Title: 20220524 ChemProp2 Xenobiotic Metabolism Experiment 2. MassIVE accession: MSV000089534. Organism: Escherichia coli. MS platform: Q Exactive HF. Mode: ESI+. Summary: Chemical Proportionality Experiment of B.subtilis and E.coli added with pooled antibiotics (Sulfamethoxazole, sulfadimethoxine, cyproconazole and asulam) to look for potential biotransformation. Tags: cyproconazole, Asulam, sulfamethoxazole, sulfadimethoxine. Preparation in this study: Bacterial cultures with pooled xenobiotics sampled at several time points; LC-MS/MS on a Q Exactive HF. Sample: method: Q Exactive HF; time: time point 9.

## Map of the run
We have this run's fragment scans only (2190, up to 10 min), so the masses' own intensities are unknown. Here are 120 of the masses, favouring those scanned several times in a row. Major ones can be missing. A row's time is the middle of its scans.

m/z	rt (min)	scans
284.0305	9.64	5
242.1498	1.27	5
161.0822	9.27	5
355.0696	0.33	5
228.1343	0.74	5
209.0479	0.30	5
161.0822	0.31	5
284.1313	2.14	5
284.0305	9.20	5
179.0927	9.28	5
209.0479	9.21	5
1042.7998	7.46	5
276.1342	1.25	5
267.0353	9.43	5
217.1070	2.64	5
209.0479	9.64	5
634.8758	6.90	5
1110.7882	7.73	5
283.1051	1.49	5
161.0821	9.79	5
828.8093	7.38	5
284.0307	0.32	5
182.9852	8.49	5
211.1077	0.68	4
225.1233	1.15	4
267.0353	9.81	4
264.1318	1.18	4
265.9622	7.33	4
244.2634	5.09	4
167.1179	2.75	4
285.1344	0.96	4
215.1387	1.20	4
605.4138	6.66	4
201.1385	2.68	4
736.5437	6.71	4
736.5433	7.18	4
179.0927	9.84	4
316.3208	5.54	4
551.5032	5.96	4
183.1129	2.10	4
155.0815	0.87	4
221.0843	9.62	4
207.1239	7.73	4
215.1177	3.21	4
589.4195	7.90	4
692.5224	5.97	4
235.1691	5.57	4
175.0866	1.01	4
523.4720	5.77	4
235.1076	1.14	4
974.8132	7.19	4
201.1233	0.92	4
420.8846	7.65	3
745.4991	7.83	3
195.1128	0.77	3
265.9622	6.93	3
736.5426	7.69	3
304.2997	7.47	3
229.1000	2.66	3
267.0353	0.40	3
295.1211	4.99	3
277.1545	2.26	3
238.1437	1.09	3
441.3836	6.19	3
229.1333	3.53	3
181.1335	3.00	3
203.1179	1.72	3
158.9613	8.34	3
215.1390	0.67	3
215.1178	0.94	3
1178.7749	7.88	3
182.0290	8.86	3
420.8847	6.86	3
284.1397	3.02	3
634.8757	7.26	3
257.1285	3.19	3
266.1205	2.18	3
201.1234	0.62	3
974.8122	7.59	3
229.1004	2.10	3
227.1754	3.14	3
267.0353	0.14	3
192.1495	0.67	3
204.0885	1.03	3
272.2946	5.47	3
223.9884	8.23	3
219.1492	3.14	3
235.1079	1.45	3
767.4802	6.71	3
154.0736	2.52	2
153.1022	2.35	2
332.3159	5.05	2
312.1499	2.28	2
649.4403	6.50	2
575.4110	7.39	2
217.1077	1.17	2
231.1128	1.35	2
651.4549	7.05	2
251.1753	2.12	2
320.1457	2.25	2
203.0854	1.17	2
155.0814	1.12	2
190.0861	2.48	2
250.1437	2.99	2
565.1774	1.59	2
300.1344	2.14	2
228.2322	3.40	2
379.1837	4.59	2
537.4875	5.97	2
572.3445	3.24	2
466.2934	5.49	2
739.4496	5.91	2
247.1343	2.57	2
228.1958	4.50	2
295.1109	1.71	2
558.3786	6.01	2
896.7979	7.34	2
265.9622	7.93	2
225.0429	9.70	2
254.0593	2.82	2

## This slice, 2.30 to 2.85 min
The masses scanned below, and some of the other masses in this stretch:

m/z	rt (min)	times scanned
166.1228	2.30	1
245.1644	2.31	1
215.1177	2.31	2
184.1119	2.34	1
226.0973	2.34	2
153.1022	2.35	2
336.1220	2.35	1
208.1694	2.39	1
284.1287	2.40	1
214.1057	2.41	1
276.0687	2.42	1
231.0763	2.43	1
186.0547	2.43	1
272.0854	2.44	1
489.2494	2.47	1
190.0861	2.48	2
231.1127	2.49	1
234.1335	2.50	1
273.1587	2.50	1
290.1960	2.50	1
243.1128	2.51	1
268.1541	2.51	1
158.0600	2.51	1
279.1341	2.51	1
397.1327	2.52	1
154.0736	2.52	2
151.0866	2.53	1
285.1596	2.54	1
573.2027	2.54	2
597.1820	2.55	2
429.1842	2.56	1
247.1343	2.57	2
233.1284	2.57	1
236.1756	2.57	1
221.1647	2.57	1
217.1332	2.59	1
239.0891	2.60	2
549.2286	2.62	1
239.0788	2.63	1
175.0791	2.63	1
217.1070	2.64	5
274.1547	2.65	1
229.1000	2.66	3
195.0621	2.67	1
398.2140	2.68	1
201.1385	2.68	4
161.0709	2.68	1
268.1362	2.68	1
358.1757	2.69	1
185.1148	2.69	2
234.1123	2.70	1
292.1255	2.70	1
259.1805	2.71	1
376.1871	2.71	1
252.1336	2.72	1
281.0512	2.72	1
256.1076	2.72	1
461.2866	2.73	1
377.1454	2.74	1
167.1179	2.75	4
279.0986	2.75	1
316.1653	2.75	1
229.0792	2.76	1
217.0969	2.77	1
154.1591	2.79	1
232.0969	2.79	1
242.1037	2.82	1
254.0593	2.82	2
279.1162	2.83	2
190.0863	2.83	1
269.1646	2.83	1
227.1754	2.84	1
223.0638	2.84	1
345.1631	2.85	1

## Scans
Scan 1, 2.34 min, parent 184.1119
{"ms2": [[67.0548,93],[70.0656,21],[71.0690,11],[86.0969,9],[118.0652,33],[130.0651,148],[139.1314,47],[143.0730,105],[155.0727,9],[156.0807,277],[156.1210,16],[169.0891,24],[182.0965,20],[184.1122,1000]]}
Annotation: Peaks explained: 156.0807 C11H10N+, 130.0651 C9H8N+, 118.0652 C8H8N+, 67.0548 C5H7+. The ion is C13H14N+. (p = 0.99)

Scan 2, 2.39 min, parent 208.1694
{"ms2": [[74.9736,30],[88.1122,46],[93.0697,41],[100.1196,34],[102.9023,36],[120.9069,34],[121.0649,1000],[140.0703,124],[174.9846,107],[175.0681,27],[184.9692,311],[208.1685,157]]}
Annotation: Peaks explained: 121.0649 C8H9O+, 88.1122 C5H14N+. The ion is C13H22NO+. (p = 1.00) Class: Phenols.

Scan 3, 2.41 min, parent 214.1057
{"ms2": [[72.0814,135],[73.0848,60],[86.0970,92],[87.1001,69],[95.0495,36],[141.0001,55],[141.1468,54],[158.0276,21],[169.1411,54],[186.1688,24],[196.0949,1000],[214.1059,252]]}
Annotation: Mass differences fit H2O to 196.0949. By mass alone: 86.0970 C5H12N+.

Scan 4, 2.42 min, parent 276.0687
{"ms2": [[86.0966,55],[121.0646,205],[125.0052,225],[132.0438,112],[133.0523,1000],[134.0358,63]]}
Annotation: Fragment formulas: 132.0438 C8H6NO+, 125.0052 C6H5OS+, 121.0646 C8H9O+. Ion formula probably C14H14NO3S+. (p = 0.85)

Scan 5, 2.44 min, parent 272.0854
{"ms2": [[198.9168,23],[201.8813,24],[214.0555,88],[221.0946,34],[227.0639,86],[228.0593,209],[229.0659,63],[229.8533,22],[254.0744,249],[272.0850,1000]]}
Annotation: Assigned ions: 254.0744 C14H12N3S+, 228.0593 C12H10N3S+, 227.0639 C13H11N2S+. Likely formula C14H13N3OS ([M+H]+, ion C14H14N3OS+). (p = 0.79)

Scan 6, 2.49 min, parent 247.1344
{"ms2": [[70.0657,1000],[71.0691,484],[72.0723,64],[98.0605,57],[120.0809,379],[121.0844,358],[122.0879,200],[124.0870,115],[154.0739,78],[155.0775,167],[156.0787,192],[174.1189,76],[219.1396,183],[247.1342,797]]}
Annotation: Mass differences fit CO to 219.1396. By mass alone: 124.0870 C6H10N3+, 98.0605 C5H8NO+.

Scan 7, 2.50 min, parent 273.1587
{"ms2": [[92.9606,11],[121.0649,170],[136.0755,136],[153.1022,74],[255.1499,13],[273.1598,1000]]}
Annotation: Assigned product ions: 136.0755 C8H10NO+, 121.0649 C8H9O+. Ion formula probably C16H21N2O2+. (p = 0.53).
Possible structures for C16H20N2O2 [M+H]+ (probability):
  0.13 4-[2-[2-[2-(4-hydroxyphenyl)ethyl]hydrazinyl]ethyl]phenol, Oc1ccc(CCNNCCc2ccc(O)cc2)cc1
  0.87 something else

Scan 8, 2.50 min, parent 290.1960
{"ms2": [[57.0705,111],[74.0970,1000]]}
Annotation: Peaks explained: 74.0970 C4H12N+, 57.0705 C4H9+. The ion is C14H28NO5+. (p = 0.95)

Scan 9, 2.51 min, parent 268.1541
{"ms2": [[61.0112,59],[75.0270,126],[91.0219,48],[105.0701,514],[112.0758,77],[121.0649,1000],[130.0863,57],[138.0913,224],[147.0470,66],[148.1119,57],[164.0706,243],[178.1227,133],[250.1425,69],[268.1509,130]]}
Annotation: Peaks explained: 164.0706 C9H10NO2+, 138.0913 C8H12NO+, 121.0649 C8H9O+, 105.0701 C8H9+. Likely formula C14H21NO4 ([M+H]+, ion C14H22NO4+). (p = 0.97).
Possible structures for C14H21NO4 [M+H]+ (probability):
  0.22 CC(C)(CO)C(O)C(=O)NCCc1ccc(O)cc1 (in silico)
  0.78 something else

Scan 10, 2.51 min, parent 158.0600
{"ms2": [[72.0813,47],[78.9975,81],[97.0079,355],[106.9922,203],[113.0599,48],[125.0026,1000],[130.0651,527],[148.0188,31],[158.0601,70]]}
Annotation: The ion is C10H8NO+.

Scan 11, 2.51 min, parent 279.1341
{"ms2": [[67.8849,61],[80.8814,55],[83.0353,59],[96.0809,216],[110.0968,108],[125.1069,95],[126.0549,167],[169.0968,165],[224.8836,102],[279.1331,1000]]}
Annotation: Ion formula probably C14H19N2O4+. This ion alone may not settle the call. (p = 0.87)

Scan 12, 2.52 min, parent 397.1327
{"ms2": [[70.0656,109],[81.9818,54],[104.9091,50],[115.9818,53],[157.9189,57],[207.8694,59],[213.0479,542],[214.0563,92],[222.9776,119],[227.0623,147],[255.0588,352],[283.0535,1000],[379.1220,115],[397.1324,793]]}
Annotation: Fragments: 379.1220 C20H19N4O2S+, 283.0535 C15H11N2O2S+, 255.0588 C14H11N2OS+, 213.0479 C12H9N2S+, 70.0656 C4H8N+. Likely formula C20H20N4O3S ([M+H]+, ion C20H21N4O3S+). (p = 0.73)

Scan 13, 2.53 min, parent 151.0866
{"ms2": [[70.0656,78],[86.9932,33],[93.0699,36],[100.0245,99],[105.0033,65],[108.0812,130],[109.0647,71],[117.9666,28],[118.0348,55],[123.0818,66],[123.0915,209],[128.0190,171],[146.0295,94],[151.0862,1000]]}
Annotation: Assigned ions: 123.0915 C7H11N2+, 109.0647 C7H9O+, 108.0812 C7H10N+, 93.0699 C7H9+, 70.0656 C4H8N+. The ion is C8H11N2O+.

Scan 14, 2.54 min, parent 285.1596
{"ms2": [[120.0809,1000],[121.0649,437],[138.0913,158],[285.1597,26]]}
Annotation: Fragment formulas: 138.0913 C8H12NO+, 121.0649 C8H9O+, 120.0809 C8H10N+. Tentatively 2-amino-N-[2-(4-hydroxyphenyl)ethyl]-3-phenylpropanamide, NC(Cc1ccccc1)C(=O)NCCc1ccc(O)cc1 (C17H20N2O2, [M+H]+). (p = 0.63). Class: Carboxylic acids and derivatives.
Possible structures for C17H20N2O2 [M+H]+ (probability):
  0.63 2-amino-N-[2-(4-hydroxyphenyl)ethyl]-3-phenylpropanamide, NC(Cc1ccccc1)C(=O)NCCc1ccc(O)cc1
  0.37 something else

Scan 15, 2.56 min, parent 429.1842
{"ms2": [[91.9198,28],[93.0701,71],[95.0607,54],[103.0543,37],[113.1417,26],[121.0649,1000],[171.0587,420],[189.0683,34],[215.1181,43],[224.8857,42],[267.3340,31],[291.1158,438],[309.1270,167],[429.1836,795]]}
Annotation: Peaks explained: 309.1270 C15H21N2O3S+, 291.1158 C15H19N2O2S+, 171.0587 C7H11N2OS+, 121.0649 C8H9O+, 95.0607 C5H7N2+, 93.0701 C7H9+. Ion formula probably C23H29N2O4S+. (p = 0.54)

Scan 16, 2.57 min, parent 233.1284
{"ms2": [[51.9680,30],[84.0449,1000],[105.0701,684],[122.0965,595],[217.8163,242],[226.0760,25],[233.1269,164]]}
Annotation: Assigned product ions: 122.0965 C8H12N+, 105.0701 C8H9+, 84.0449 C4H6NO+. Likely 5-oxo-N-(2-phenylethyl)pyrrolidine-2-carboxamide, O=C1CCC(C(=O)NCCc2ccccc2)N1 (C13H16N2O2, [M+H]+). (p = 0.75). Class: Carboxylic acids and derivatives.
Possible structures for C13H16N2O2 [M+H]+ (probability):
  0.75 5-oxo-N-(2-phenylethyl)pyrrolidine-2-carboxamide, O=C1CCC(C(=O)NCCc2ccccc2)N1
  0.25 something else

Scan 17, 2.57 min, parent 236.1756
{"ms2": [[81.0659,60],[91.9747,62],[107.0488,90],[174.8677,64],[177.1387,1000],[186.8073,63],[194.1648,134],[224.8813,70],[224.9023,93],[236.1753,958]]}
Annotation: Fragments: 194.1648 C11H20N3+, 177.1387 C11H17N2+, 107.0488 C7H7O+. Likely formula C13H21N3O ([M+H]+, ion C13H22N3O+). (p = 0.89)

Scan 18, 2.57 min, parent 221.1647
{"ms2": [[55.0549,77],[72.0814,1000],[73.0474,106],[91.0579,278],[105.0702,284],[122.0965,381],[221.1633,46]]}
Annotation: Assigned ions: 122.0965 C8H12N+, 105.0702 C8H9+, 72.0814 C4H10N+, 55.0549 C4H7+. Likely 2-amino-3-methyl-N-(2-phenylethyl)butanamide, CC(C)C(N)C(=O)NCCc1ccccc1 (C13H20N2O, [M+H]+). (p = 0.72). Class: Carboxylic acids and derivatives.
Possible structures for C13H20N2O [M+H]+ (probability):
  0.72 2-amino-3-methyl-N-(2-phenylethyl)butanamide, CC(C)C(N)C(=O)NCCc1ccccc1
  0.28 something else

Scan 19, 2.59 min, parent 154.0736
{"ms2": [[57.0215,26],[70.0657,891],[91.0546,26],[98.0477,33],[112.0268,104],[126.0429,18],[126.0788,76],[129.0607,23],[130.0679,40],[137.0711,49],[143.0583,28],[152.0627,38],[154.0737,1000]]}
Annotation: Mass differences fit C3H6 to 112.0268. By mass alone: 137.0711 C7H9N2O+.

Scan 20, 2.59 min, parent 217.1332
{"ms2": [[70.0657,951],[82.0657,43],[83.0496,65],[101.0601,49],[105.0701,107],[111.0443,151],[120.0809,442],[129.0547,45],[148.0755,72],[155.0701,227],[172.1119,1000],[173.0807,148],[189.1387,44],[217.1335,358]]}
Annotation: Assigned ions: 172.1119 C12H14N+, 148.0755 C9H10NO+, 120.0809 C8H10N+, 105.0701 C8H9+, 83.0496 C5H7O+, 70.0657 C4H8N+. Likely formula C13H16N2O ([M+H]+, ion C13H17N2O+). (p = 0.75)

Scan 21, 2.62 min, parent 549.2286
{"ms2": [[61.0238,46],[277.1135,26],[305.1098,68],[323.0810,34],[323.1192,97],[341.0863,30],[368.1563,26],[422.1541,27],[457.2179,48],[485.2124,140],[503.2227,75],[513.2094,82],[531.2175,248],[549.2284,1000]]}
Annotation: Mass differences fit 2 H2O to 513.2094, CH2O2 to 503.2227, CH2O2 + H2O to 485.2124.

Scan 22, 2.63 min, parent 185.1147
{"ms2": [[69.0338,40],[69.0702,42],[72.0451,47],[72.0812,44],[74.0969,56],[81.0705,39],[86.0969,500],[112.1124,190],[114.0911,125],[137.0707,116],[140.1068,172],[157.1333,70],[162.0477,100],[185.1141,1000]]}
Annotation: By mass alone: 140.1068 C8H14NO+, 114.0911 C6H12NO+, 112.1124 C7H14N+.

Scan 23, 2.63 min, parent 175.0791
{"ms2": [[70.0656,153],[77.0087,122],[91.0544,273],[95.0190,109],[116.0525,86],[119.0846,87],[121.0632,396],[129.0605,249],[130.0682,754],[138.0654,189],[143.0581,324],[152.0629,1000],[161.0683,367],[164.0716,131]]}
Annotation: Not annotated.

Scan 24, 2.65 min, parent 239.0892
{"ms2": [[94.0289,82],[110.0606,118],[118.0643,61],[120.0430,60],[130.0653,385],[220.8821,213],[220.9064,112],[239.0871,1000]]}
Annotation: By mass alone: 130.0653 C9H8N+, 110.0606 C6H8NO+, 94.0289 C5H4NO+.

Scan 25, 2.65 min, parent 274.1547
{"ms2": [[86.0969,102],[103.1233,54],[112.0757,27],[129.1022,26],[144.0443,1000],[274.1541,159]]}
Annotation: Assigned ions: 144.0443 C9H6NO+, 103.1233 C5H15N2+, 86.0969 C5H12N+. Likely formula C15H19N3O2 ([M+H]+, ion C15H20N3O2+). (p = 1.00).
Possible structures for C15H19N3O2 [M+H]+ (probability):
  0.23 NCCCCCNC(=O)C(=O)c1c[nH]c2ccccc12 (in silico)
  0.77 something else

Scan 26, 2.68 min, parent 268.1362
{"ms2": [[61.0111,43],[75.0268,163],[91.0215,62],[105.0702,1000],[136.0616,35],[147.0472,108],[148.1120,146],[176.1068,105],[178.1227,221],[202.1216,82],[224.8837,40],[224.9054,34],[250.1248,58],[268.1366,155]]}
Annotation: Assigned ions: 178.1227 C11H16NO+, 148.1120 C10H14N+, 105.0702 C8H9+, 75.0268 C3H7S+. Ion formula probably C14H22NO2S+. (p = 0.51)

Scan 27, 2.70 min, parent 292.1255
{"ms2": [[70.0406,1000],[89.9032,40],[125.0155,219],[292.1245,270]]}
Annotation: Ion formula probably C12H19N3NaO4+. A better scan would help confirm this. (p = 0.84)

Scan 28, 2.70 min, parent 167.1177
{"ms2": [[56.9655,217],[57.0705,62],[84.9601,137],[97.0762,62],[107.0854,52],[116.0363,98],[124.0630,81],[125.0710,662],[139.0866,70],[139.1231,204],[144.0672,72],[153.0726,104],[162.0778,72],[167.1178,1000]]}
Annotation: Assigned product ions: 139.1231 C8H15N2+, 139.0866 C7H11N2O+, 125.0710 C6H9N2O+, 97.0762 C5H9N2+. Likely formula C9H14N2O ([M+H]+, ion C9H15N2O+). (p = 0.88).
Possible structures for C9H14N2O [M+H]+ (probability):
  0.25 3-Isobutyl-2-methoxypyrazine, COc1nccnc1CC(C)C
  0.75 something else

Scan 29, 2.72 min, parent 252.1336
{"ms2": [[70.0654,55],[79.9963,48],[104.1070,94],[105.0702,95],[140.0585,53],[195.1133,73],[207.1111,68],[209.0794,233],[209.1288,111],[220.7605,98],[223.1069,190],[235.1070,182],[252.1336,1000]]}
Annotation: Fragment formulas: 235.1070 C12H15N2O3+, 209.1288 C11H17N2O2+, 105.0702 C8H9+. Likely formula C12H17N3O3 ([M+H]+, ion C12H18N3O3+). (p = 0.83)

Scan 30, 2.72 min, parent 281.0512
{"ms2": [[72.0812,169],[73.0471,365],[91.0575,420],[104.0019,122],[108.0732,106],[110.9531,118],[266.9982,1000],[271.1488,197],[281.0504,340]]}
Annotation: Reads as siloxane background ion. (p = 0.95)

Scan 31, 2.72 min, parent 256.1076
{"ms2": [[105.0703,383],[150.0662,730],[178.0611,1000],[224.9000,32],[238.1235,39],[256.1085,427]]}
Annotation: Likely formula C14H13N3O2 ([M+H]+, ion C14H14N3O2+). A better scan would help confirm this. (p = 0.78).
Possible structures for C14H13N3O2 [M+H]+ (probability):
  0.20 Cc1c(O)n2ncc(Cc3ccccc3)c2[nH]c1=O
  0.80 something else

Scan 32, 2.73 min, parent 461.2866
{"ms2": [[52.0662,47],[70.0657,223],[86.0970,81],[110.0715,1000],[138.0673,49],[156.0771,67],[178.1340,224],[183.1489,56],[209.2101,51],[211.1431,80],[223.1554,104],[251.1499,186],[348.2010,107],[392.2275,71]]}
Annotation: Ion formula probably C23H37N6O4+. A better scan would help confirm this. (p = 0.73)

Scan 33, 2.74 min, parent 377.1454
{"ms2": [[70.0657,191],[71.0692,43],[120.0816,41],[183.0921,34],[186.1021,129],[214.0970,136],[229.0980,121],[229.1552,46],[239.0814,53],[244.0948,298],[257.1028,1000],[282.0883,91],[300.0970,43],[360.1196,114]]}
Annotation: Likely Riboflavin, Cc1cc2nc3c(=O)[nH]c(=O)nc-3n(CC(O)C(O)C(O)CO)c2cc1C (C17H20N4O6, [M+H]+). (p = 0.80). Class: Pteridines and derivatives.
Possible structures for C17H20N4O6 [M+H]+ (probability):
  0.80 Riboflavin, Cc1cc2nc3c(=O)[nH]c(=O)nc-3n(CC(O)C(O)C(O)CO)c2cc1C
  0.20 something else

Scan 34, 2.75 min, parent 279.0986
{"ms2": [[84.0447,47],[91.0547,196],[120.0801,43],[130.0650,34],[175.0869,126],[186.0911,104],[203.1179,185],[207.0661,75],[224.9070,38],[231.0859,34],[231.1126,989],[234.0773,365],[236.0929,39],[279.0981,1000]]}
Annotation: Mass differences fit CH3NO to 234.0773. By mass alone: 91.0547 C7H7+.

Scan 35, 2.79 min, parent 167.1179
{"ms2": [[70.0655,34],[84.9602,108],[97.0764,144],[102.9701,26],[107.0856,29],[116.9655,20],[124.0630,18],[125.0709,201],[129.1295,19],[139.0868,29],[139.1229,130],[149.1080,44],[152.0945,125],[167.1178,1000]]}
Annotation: Fragments: 125.0709 C6H9N2O+, 97.0764 C5H9N2+. Likely formula C9H14N2O ([M+H]+, ion C9H15N2O+). (p = 0.84).
Possible structures for C9H14N2O [M+H]+ (probability):
  0.31 6-ethyl-3-propan-2-yl-1H-pyrazin-2-one, CCc1cnc(C(C)C)c(=O)[nH]1
  0.07 5,6-dimethyl-3-propan-2-yl-1H-pyrazin-2-one, Cc1nc(C(C)C)c(=O)[nH]c1C
  0.62 something else

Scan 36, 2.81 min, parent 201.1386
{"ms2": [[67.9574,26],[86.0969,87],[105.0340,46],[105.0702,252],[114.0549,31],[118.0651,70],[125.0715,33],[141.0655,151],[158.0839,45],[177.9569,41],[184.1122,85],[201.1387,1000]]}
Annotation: Peaks explained: 184.1122 C13H14N+, 118.0651 C8H8N+, 105.0702 C8H9+, 86.0969 C5H12N+. The ion is C13H17N2+. (p = 0.99)

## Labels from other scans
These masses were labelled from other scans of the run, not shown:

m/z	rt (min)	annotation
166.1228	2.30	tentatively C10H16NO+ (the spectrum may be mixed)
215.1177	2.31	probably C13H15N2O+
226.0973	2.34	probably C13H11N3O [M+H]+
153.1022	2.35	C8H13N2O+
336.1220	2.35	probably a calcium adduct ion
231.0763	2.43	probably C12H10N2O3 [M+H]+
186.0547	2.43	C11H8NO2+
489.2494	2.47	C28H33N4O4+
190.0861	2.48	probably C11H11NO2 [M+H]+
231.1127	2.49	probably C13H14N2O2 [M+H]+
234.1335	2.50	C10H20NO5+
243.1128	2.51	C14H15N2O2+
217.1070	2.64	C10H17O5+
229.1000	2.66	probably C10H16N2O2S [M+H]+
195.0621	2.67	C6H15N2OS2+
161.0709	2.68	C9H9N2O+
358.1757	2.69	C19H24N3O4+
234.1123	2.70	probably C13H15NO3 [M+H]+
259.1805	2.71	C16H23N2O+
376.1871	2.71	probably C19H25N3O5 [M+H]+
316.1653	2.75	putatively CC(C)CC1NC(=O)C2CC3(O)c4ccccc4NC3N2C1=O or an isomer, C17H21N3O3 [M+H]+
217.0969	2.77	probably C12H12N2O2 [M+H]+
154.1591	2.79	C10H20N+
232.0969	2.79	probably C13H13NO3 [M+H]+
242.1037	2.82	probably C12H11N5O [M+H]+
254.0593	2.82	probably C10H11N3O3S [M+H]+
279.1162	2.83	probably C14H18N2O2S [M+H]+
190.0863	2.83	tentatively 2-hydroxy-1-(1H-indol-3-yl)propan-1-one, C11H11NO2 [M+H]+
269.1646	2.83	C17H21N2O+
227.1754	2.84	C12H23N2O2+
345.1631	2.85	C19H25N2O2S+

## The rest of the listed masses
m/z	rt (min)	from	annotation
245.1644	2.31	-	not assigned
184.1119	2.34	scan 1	C13H14N+
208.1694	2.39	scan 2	C13H22NO+
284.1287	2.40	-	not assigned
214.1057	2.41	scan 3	not assigned
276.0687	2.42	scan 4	tentatively C14H14NO3S+
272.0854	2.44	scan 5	probably C14H13N3OS [M+H]+
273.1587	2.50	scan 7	tentatively C16H21N2O2+
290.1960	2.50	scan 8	C14H28NO5+
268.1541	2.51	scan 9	probably C14H21NO4 [M+H]+
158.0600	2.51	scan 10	probably C10H8NO+
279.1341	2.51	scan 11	tentatively C14H19N2O4+
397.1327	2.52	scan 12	probably C20H20N4O3S [M+H]+
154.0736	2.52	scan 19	not assigned
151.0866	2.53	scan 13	probably C8H11N2O+
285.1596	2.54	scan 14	tentatively 2-amino-N-[2-(4-hydroxyphenyl)ethyl]-3-phenylpropanamide, C17H20N2O2 [M+H]+
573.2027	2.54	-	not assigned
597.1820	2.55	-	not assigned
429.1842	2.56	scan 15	tentatively C23H29N2O4S+
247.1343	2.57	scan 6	not assigned
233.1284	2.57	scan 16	likely 5-oxo-N-(2-phenylethyl)pyrrolidine-2-carboxamide, C13H16N2O2 [M+H]+
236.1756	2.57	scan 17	probably C13H21N3O [M+H]+
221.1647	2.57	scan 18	likely 2-amino-3-methyl-N-(2-phenylethyl)butanamide, C13H20N2O [M+H]+
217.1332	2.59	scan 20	probably C13H16N2O [M+H]+
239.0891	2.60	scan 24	not assigned
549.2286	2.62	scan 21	not assigned
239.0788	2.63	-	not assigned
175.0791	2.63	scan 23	not assigned
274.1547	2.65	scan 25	probably C15H19N3O2 [M+H]+
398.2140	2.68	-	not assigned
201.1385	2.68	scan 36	C13H17N2+
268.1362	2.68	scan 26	tentatively C14H22NO2S+
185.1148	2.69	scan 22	not assigned
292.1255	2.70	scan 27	tentatively C12H19N3NaO4+
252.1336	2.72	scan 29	probably C12H17N3O3 [M+H]+
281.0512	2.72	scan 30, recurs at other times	probably a siloxane background ion (perhaps background, or a peak's tail)
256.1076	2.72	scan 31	probably C14H13N3O2 [M+H]+
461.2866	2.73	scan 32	tentatively C23H37N6O4+
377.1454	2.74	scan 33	likely Riboflavin, C17H20N4O6 [M+H]+
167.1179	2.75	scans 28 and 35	probably C9H14N2O [M+H]+
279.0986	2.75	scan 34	not assigned
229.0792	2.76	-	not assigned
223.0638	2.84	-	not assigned